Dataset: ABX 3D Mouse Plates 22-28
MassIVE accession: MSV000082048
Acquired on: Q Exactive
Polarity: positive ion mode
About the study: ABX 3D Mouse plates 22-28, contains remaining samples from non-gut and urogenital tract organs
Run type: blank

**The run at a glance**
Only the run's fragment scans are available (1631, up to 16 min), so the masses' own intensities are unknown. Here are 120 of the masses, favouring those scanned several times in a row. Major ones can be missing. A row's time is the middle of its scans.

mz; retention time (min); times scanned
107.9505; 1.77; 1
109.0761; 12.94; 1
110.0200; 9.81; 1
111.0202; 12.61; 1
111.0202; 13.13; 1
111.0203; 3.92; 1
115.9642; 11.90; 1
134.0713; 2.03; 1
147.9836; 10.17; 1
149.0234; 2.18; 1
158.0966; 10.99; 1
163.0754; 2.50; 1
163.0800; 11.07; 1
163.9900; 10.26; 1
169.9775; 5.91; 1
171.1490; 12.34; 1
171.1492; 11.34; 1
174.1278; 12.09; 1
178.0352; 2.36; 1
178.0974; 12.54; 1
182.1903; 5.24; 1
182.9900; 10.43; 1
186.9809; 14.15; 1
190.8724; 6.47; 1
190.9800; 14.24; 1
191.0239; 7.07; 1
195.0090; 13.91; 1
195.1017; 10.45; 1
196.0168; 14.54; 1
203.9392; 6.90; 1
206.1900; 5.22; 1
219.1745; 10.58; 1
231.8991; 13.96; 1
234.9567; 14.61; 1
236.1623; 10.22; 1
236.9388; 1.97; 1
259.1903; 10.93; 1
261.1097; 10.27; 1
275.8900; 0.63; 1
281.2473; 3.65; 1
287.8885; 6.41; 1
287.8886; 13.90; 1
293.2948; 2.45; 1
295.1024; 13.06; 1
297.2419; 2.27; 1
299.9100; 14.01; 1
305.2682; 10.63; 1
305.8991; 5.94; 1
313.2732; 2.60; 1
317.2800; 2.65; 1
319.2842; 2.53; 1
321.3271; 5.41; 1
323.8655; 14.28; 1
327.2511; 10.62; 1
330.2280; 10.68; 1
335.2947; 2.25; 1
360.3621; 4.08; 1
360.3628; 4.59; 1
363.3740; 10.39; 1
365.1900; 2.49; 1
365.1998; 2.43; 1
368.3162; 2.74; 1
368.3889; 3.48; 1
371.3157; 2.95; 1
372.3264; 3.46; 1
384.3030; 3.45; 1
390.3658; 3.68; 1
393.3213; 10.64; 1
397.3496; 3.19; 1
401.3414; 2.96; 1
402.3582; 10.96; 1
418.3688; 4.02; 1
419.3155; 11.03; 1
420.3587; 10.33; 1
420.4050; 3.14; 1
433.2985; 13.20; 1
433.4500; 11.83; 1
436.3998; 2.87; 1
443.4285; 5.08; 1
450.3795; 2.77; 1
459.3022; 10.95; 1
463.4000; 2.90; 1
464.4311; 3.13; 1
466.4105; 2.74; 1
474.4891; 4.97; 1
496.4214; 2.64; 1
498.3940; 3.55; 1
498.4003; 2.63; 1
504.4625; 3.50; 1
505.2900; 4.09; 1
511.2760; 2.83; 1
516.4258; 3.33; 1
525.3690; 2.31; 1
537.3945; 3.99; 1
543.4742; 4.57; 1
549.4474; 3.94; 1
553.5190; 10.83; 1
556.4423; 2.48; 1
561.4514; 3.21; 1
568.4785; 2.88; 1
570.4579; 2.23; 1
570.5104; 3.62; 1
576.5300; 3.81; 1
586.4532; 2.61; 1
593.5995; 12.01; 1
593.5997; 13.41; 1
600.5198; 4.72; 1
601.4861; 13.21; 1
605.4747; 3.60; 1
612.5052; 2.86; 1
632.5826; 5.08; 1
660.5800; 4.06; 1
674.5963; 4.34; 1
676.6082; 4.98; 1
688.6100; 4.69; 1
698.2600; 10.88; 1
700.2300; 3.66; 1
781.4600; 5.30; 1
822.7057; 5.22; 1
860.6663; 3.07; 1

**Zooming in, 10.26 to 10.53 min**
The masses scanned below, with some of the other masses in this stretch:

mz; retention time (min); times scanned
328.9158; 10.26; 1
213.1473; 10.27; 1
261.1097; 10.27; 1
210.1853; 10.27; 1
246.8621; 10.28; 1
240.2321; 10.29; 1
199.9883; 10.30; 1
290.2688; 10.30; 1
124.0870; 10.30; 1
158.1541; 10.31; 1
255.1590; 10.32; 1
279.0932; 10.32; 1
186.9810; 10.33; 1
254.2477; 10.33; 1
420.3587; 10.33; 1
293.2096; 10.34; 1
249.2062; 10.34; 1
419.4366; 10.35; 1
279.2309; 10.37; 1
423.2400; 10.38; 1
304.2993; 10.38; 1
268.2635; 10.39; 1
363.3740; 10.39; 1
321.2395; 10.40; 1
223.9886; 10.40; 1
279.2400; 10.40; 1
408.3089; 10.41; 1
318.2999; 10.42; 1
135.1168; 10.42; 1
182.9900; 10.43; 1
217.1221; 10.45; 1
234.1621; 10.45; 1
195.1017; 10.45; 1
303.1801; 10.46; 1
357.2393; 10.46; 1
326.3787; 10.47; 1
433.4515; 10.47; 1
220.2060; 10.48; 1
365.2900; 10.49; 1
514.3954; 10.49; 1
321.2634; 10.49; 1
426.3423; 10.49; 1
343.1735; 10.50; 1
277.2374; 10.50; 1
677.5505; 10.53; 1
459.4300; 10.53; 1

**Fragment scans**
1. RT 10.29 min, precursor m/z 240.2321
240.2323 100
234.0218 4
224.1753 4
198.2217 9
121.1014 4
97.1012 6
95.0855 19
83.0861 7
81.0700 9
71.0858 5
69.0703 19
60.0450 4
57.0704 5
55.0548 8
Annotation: Composition C15H30NO+; not identified further. (p = 0.98).
Peak assignments:
- 55.0548 C4H7+
- 57.0704 C4H9+
- 60.0450 C2H6NO+
- 69.0703 C5H9+
- 71.0858 C5H11+
- 81.0700 C6H9+
- 83.0861 C6H11+
- 95.0855 C7H11+
- 97.1012 C7H13+
- 121.1014 C9H13+
- 198.2217 C13H28N+
- 240.2323 C15H30NO+ (precursor)

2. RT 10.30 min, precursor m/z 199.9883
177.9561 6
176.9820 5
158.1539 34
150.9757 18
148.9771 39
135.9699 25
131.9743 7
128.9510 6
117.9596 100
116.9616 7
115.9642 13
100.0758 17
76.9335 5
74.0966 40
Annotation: Likely inorganic or metal-containing ion. (p = 0.80)

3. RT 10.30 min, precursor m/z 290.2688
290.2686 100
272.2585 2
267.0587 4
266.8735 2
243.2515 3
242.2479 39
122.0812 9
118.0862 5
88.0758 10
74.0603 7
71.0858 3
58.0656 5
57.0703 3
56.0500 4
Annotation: Composition C16H36NO3+; not identified further. (p = 0.99).
Peak assignments:
- 56.0500 C3H6N+
- 57.0703 C4H9+
- 58.0656 C3H8N+
- 71.0858 C5H11+
- 74.0603 C3H8NO+
- 88.0758 C4H10NO+
- 118.0862 C5H12NO2+
- 122.0812 C4H12NO3+
- 242.2479 C15H32NO+
- 272.2585 C16H34NO2+
- 290.2686 C16H36NO3+ (precursor)

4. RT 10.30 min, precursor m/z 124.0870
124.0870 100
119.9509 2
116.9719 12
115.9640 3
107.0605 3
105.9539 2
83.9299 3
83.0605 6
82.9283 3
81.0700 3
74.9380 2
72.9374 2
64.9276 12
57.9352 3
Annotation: Composition C6H10N3+; not identified further.

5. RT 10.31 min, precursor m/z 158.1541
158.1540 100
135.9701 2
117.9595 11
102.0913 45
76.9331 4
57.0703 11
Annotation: C9H20NO+; most likely C9H19NO as [M+H]+. No structure assigned. This scan alone may not settle the call. (p = 0.87).
Peak assignments:
- 57.0703 C4H9+
- 102.0913 C5H12NO+
- 158.1540 C9H20NO+ (precursor)

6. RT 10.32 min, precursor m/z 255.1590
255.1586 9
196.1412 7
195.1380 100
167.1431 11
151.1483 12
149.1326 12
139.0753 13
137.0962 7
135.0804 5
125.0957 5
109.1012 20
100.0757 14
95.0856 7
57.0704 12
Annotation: C14H23O4+; most likely C14H22O4 as [M+H]+. No structure assigned. (p = 0.90).
Peak assignments:
- 57.0704 C4H9+
- 95.0856 C7H11+
- 109.1012 C8H13+
- 125.0957 C8H13O+
- 135.0804 C9H11O+
- 137.0962 C9H13O+
- 139.0753 C8H11O2+
- 149.1326 C11H17+
- 151.1483 C11H19+
- 167.1431 C11H19O+
- 195.1380 C12H19O2+
- 255.1586 C14H23O4+ (precursor)

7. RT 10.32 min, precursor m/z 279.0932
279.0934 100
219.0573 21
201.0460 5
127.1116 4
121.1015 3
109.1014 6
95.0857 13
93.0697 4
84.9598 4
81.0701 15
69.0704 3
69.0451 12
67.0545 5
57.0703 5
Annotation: Composition C18H16OP+; not identified further.

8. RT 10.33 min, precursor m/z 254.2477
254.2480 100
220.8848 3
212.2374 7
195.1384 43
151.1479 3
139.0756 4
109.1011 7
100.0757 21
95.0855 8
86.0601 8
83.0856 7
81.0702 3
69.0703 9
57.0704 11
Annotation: C16H32NO+; most likely C16H31NO as [M+H]+. No structure assigned. (p = 0.73).
Peak assignments:
- 57.0704 C4H9+
- 69.0703 C5H9+
- 81.0702 C6H9+
- 83.0856 C6H11+
- 86.0601 C4H8NO+
- 95.0855 C7H11+
- 100.0757 C5H10NO+
- 109.1011 C8H13+
- 151.1479 C11H19+
- 212.2374 C14H30N+
- 254.2480 C16H32NO+ (precursor)

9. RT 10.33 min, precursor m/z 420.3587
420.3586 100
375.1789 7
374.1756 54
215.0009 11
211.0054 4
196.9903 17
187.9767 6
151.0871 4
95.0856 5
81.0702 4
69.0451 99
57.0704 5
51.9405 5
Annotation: By mass alone: 69.0451 C3H5N2+, 57.0704 C4H9+.

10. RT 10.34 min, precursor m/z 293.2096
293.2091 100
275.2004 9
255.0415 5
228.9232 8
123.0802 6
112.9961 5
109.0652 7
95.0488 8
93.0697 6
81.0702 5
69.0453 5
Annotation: Best ion formula, uncertain: C16H30NaO3+. Another ion of the same compound would help confirm this. (p = 0.60).
Peak assignments:
- 81.0702 C6H9+
- 93.0697 C7H9+
- 95.0488 C6H7O+
- 109.0652 C7H9O+
- 123.0802 C8H11O+
- 293.2091 C16H30NaO3+ (precursor)

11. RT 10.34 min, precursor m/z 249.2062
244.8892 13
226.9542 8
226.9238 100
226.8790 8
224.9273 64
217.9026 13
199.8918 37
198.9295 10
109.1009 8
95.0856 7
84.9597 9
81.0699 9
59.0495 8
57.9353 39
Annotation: By mass alone: 59.0495 C3H7O+.

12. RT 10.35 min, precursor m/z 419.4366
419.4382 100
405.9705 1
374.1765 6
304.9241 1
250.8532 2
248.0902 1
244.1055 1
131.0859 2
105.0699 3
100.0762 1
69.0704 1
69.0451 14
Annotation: Best ion formula, uncertain: C28H55N2+. (p = 0.68). Class: Azoles.
Ranked candidates for C28H54N2 [M+H]+:
- 1-[(3S)-2-methyl-3-pentylnonadecan-2-yl]imidazole, CCCCCCCCCCCCCCCCC(CCCCC)C(C)(C)n1ccnc1, p=0.20
- 1-(3-methyl-4-nonylpentadecan-3-yl)imidazole, CCCCCCCCCCCC(CCCCCCCCC)C(C)(CC)n1ccnc1, p=0.07
- 1-[(3S)-2-methyl-3-propan-2-ylhenicosan-2-yl]imidazole, CCCCCCCCCCCCCCCCCCC(C(C)C)C(C)(C)n1ccnc1, p=0.04
- 1-(4-ethyl-3-methyldocosan-3-yl)imidazole, CCCCCCCCCCCCCCCCCCC(CC)C(C)(CC)n1ccnc1, p=0.03
- none of these, p=0.66
Peak assignments:
- 69.0451 C3H5N2+
- 69.0704 C5H9+
- 105.0699 C8H9+
- 131.0859 C10H11+
- 419.4382 C28H55N2+ (precursor)

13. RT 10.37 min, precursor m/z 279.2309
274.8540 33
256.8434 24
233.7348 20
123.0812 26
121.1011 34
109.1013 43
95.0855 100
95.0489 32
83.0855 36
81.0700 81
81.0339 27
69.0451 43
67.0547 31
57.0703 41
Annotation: Composition C18H31O2+; not identified further. (p = 0.94).
Peak assignments:
- 57.0703 C4H9+
- 67.0547 C5H7+
- 81.0339 C5H5O+
- 81.0700 C6H9+
- 83.0855 C6H11+
- 95.0489 C6H7O+
- 95.0855 C7H11+
- 109.1013 C8H13+
- 121.1011 C9H13+
- 123.0812 C8H11O+

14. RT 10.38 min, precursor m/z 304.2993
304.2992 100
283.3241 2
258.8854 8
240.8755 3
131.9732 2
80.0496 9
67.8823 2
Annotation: Composition C21H38N+; not identified further.

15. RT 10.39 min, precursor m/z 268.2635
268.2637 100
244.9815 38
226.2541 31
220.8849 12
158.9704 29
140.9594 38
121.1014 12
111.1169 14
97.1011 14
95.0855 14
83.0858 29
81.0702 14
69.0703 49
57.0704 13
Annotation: Best ion formula, uncertain: C17H34NO+. (p = 0.50).
Ranked candidates for C17H33NO [M+H]+:
- N-[(E)-pentadec-2-enyl]acetamide, CCCCCCCCCCCCC=CCNC(C)=O, p=0.12
- none of these, p=0.88
Peak assignments:
- 57.0704 C4H9+
- 69.0703 C5H9+
- 81.0702 C6H9+
- 83.0858 C6H11+
- 95.0855 C7H11+
- 97.1011 C7H13+
- 111.1169 C8H15+
- 121.1014 C9H13+
- 226.2541 C15H32N+
- 268.2637 C17H34NO+ (precursor)

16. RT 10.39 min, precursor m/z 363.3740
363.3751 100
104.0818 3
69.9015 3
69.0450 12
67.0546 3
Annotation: Best ion formula, uncertain: C24H47N2+. (p = 0.68). Class: Azoles.
Ranked candidates for C24H46N2 [M+H]+:
- 1-[(3S)-3-hexyl-2-methyltetradecan-2-yl]imidazole, CCCCCCCCCCCC(CCCCCC)C(C)(C)n1ccnc1, p=0.27
- none of these, p=0.73
Peak assignments:
- 67.0546 C5H7+
- 69.0450 C3H5N2+
- 363.3751 C24H47N2+ (precursor)

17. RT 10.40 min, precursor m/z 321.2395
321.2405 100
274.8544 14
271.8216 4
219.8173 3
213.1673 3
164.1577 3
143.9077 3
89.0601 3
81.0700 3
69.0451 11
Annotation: By mass alone: 89.0601 C4H9O2+, 81.0700 C6H9+, 69.0451 C3H5N2+.

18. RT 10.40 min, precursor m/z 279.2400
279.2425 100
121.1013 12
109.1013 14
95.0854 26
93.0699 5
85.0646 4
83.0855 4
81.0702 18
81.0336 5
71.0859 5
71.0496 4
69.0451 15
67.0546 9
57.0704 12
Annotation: By mass alone: 83.0855 C6H11+, 71.0859 C5H11+, 71.0496 C4H7O+, 69.0451 C3H5N2+, 67.0546 C5H7+, 57.0704 C4H9+.

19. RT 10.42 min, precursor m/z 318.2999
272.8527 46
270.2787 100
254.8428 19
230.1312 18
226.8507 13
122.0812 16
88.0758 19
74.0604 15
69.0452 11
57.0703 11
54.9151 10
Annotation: Best ion formula, uncertain: C18H40NO3+. (p = 0.66).
Peak assignments:
- 57.0703 C4H9+
- 74.0604 C3H8NO+
- 88.0758 C4H10NO+
- 122.0812 C4H12NO3+
- 270.2787 C17H36NO+

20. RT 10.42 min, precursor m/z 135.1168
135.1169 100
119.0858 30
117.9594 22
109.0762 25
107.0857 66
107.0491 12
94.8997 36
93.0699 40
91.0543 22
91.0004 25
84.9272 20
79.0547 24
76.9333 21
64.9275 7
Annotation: Composition C10H15+; not identified further. (p = 0.99).
Peak assignments:
- 79.0547 C6H7+
- 91.0543 C7H7+
- 93.0699 C7H9+
- 107.0857 C8H11+
- 119.0858 C9H11+
- 135.1169 C10H15+ (precursor)

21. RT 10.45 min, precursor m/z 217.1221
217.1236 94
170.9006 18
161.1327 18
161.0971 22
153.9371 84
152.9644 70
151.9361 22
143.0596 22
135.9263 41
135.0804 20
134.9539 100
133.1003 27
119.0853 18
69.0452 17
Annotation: Composition C14H17O2+; not identified further. This scan alone may not settle the call.

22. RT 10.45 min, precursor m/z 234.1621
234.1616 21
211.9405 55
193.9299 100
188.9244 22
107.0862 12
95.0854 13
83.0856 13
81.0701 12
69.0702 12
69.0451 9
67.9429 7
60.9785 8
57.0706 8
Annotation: By mass alone: 107.0862 C8H11+, 83.0856 C6H11+, 81.0701 C6H9+, 69.0702 C5H9+, 69.0451 C3H5N2+, 57.0706 C4H9+.

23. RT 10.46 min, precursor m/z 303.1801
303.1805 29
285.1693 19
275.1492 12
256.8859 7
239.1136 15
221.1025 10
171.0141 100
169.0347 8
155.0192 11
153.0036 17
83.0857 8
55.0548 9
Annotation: Neutral losses: H2O to 285.1693, C2H4 to 275.1492. By mass alone: 83.0857 C6H11+, 55.0548 C4H7+.

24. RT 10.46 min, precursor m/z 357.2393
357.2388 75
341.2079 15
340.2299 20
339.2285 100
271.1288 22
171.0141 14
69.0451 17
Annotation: Neutral losses: H2O to 339.2285. Formula candidates: C18H33N2O5+ 0.58; C19H29N6O+ 0.09. Top candidate: [M+H]+ of C18H32N2O5. If C18H33N2O5+: assigned ions: 341.2079 C17H29N2O5+, 339.2285 C18H31N2O4+, 271.1288 C12H19N2O5+, 69.0451 C3H5N2+.

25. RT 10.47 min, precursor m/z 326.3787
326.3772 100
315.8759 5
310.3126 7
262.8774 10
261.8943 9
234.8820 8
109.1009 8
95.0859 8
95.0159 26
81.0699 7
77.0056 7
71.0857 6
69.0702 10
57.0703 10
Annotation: By mass alone: 109.1009 C8H13+, 95.0859 C7H11+, 81.0699 C6H9+, 71.0857 C5H11+, 69.0702 C5H9+, 57.0703 C4H9+.

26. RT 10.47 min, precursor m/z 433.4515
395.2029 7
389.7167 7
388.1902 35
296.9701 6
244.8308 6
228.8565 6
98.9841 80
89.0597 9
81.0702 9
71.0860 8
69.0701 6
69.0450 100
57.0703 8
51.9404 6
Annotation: By mass alone: 89.0597 C4H9O2+, 81.0702 C6H9+, 71.0860 C5H11+, 69.0701 C5H9+, 69.0450 C3H5N2+, 57.0703 C4H9+.

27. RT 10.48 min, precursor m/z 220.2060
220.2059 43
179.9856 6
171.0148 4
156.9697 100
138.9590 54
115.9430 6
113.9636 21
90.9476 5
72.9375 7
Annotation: Likely inorganic or metal-containing ion. (p = 0.80)

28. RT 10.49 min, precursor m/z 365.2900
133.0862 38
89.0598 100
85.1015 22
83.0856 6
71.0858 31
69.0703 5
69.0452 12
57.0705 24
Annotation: C19H41O6+; most likely C19H40O6 as [M+H]+. No structure assigned. (p = 0.97). Class: Organooxygen compounds.
Peak assignments:
- 57.0705 C4H9+
- 69.0703 C5H9+
- 71.0858 C5H11+
- 83.0856 C6H11+
- 85.1015 C6H13+
- 89.0598 C4H9O2+
- 133.0862 C6H13O3+

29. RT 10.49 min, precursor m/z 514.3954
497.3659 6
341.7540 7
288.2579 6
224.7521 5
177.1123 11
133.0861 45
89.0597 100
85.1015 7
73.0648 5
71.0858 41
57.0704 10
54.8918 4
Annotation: C25H56NO9+; most likely C25H52O9 as [M+NH4]+. No structure assigned. (p = 0.95). Class: Organooxygen compounds.
Ranked candidates for C25H52O9 [M+NH4]+:
- CCCCCCCCCOCCOCCOCCOCCOCCOCCOCCOCCO, p=0.46
- CC(C)CCCCCCOCCOCCOCCOCCOCCOCCOCCOCCO (in silico), p=0.03
- none of these, p=0.51
Peak assignments:
- 57.0704 C4H9+
- 71.0858 C5H11+
- 73.0648 C4H9O+
- 85.1015 C6H13+
- 89.0597 C4H9O2+
- 133.0861 C6H13O3+
- 177.1123 C8H17O4+

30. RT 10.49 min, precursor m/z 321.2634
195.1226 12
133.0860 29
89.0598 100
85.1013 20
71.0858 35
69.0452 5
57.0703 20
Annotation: C17H37O5+; most likely C17H36O5 as [M+H]+. No structure assigned. (p = 0.98).
Peak assignments:
- 57.0703 C4H9+
- 71.0858 C5H11+
- 85.1013 C6H13+
- 195.1226 C8H19O5+

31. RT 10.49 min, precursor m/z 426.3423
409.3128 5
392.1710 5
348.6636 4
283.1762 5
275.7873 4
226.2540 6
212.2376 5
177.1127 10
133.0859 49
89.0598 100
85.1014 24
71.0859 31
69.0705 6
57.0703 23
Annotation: [M+NH4]+ of C21H44O7; a weak lead is CCCCCCCCCOCCOCCOCCOCCOCCOCCO or something close to it. (p = 0.51). Class: Organooxygen compounds.
Ranked candidates for C21H44O7 [M+NH4]+:
- CCCCCCCCCOCCOCCOCCOCCOCCOCCO, p=0.37
- CC(C)CCCCCCOCCOCCOCCOCCOCCOCCO (in silico), p=0.04
- none of these, p=0.59
Peak assignments:
- 57.0703 C4H9+
- 69.0705 C5H9+
- 71.0859 C5H11+
- 85.1014 C6H13+
- 89.0598 C4H9O2+
- 133.0859 C6H13O3+
- 177.1127 C8H17O4+
- 212.2376 C14H30N+
- 226.2540 C15H32N+
- 283.1762 C12H27O7+

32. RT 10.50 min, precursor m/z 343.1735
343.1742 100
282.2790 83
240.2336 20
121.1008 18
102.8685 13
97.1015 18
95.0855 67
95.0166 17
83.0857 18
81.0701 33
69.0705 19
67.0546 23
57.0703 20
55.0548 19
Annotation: By mass alone: 121.1008 C9H13+, 97.1015 C7H13+, 95.0855 C7H11+, 83.0857 C6H11+, 81.0701 C6H9+, 69.0705 C5H9+, 67.0546 C5H7+, 57.0703 C4H9+, 55.0548 C4H7+.

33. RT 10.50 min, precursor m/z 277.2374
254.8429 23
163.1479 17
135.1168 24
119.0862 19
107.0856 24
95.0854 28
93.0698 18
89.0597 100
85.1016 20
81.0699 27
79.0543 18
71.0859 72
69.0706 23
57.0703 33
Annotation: [M+H]+ of C15H32O4; best candidate, uncertain: 2-[2-(2-nonoxyethoxy)ethoxy]ethanol, CCCCCCCCCOCCOCCOCCO. (p = 0.60). Class: Organooxygen compounds.
Ranked candidates for C15H32O4 [M+H]+:
- 2-[2-(2-nonoxyethoxy)ethoxy]ethanol, CCCCCCCCCOCCOCCOCCO, p=0.60
- none of these, p=0.40
Peak assignments:
- 57.0703 C4H9+
- 69.0706 C5H9+
- 71.0859 C5H11+
- 79.0543 C6H7+
- 81.0699 C6H9+
- 85.1016 C6H13+
- 93.0698 C7H9+
- 95.0854 C7H11+
- 107.0856 C8H11+
- 119.0862 C9H11+
- 135.1168 C10H15+
- 163.1479 C12H19+

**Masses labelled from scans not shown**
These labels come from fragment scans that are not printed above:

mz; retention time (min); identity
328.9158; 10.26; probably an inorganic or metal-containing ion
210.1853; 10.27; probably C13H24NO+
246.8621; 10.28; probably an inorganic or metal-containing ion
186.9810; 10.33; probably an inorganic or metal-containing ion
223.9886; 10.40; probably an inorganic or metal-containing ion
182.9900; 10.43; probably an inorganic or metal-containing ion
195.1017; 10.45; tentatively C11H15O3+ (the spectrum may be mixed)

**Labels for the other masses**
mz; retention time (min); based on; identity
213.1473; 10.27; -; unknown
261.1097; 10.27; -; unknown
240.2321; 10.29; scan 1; C15H30NO+
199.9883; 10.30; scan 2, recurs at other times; probably an inorganic or metal-containing ion (perhaps background, or a peak's tail)
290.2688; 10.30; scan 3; C16H36NO3+
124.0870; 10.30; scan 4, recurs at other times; probably C6H10N3+ (perhaps background, or a peak's tail)
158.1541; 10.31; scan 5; probably C9H19NO [M+H]+
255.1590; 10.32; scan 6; probably C14H22O4 [M+H]+
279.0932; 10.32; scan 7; probably C18H16OP+
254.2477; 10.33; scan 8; probably C16H31NO [M+H]+
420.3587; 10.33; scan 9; unknown
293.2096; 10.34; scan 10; tentatively C16H30NaO3+
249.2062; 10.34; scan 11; unknown
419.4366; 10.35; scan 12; tentatively C28H55N2+
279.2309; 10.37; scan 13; C18H31O2+
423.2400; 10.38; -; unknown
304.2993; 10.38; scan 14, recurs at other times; probably C21H38N+ (perhaps background, or a peak's tail)
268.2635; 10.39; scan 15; tentatively C17H34NO+
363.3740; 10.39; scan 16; tentatively C24H47N2+
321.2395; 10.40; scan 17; unknown
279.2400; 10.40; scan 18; unknown
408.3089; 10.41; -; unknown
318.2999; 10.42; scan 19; tentatively C18H40NO3+
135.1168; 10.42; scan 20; C10H15+
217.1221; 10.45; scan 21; probably C14H17O2+
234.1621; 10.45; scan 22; unknown
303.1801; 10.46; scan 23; unknown
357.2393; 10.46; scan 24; unknown
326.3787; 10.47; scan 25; unknown
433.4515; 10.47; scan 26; unknown
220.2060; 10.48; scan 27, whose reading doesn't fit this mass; unknown
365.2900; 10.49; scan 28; probably C19H40O6 [M+H]+
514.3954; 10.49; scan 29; probably C25H52O9 [M+NH4]+
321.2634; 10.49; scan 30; probably C17H36O5 [M+H]+
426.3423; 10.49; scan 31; tentatively CCCCCCCCCOCCOCCOCCOCCOCCOCCO or an isomer, C21H44O7 [M+NH4]+, usually a lab contaminant
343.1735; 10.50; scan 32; unknown
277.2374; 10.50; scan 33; tentatively 2-[2-(2-nonoxyethoxy)ethoxy]ethanol, C15H32O4 [M+H]+, usually a lab contaminant
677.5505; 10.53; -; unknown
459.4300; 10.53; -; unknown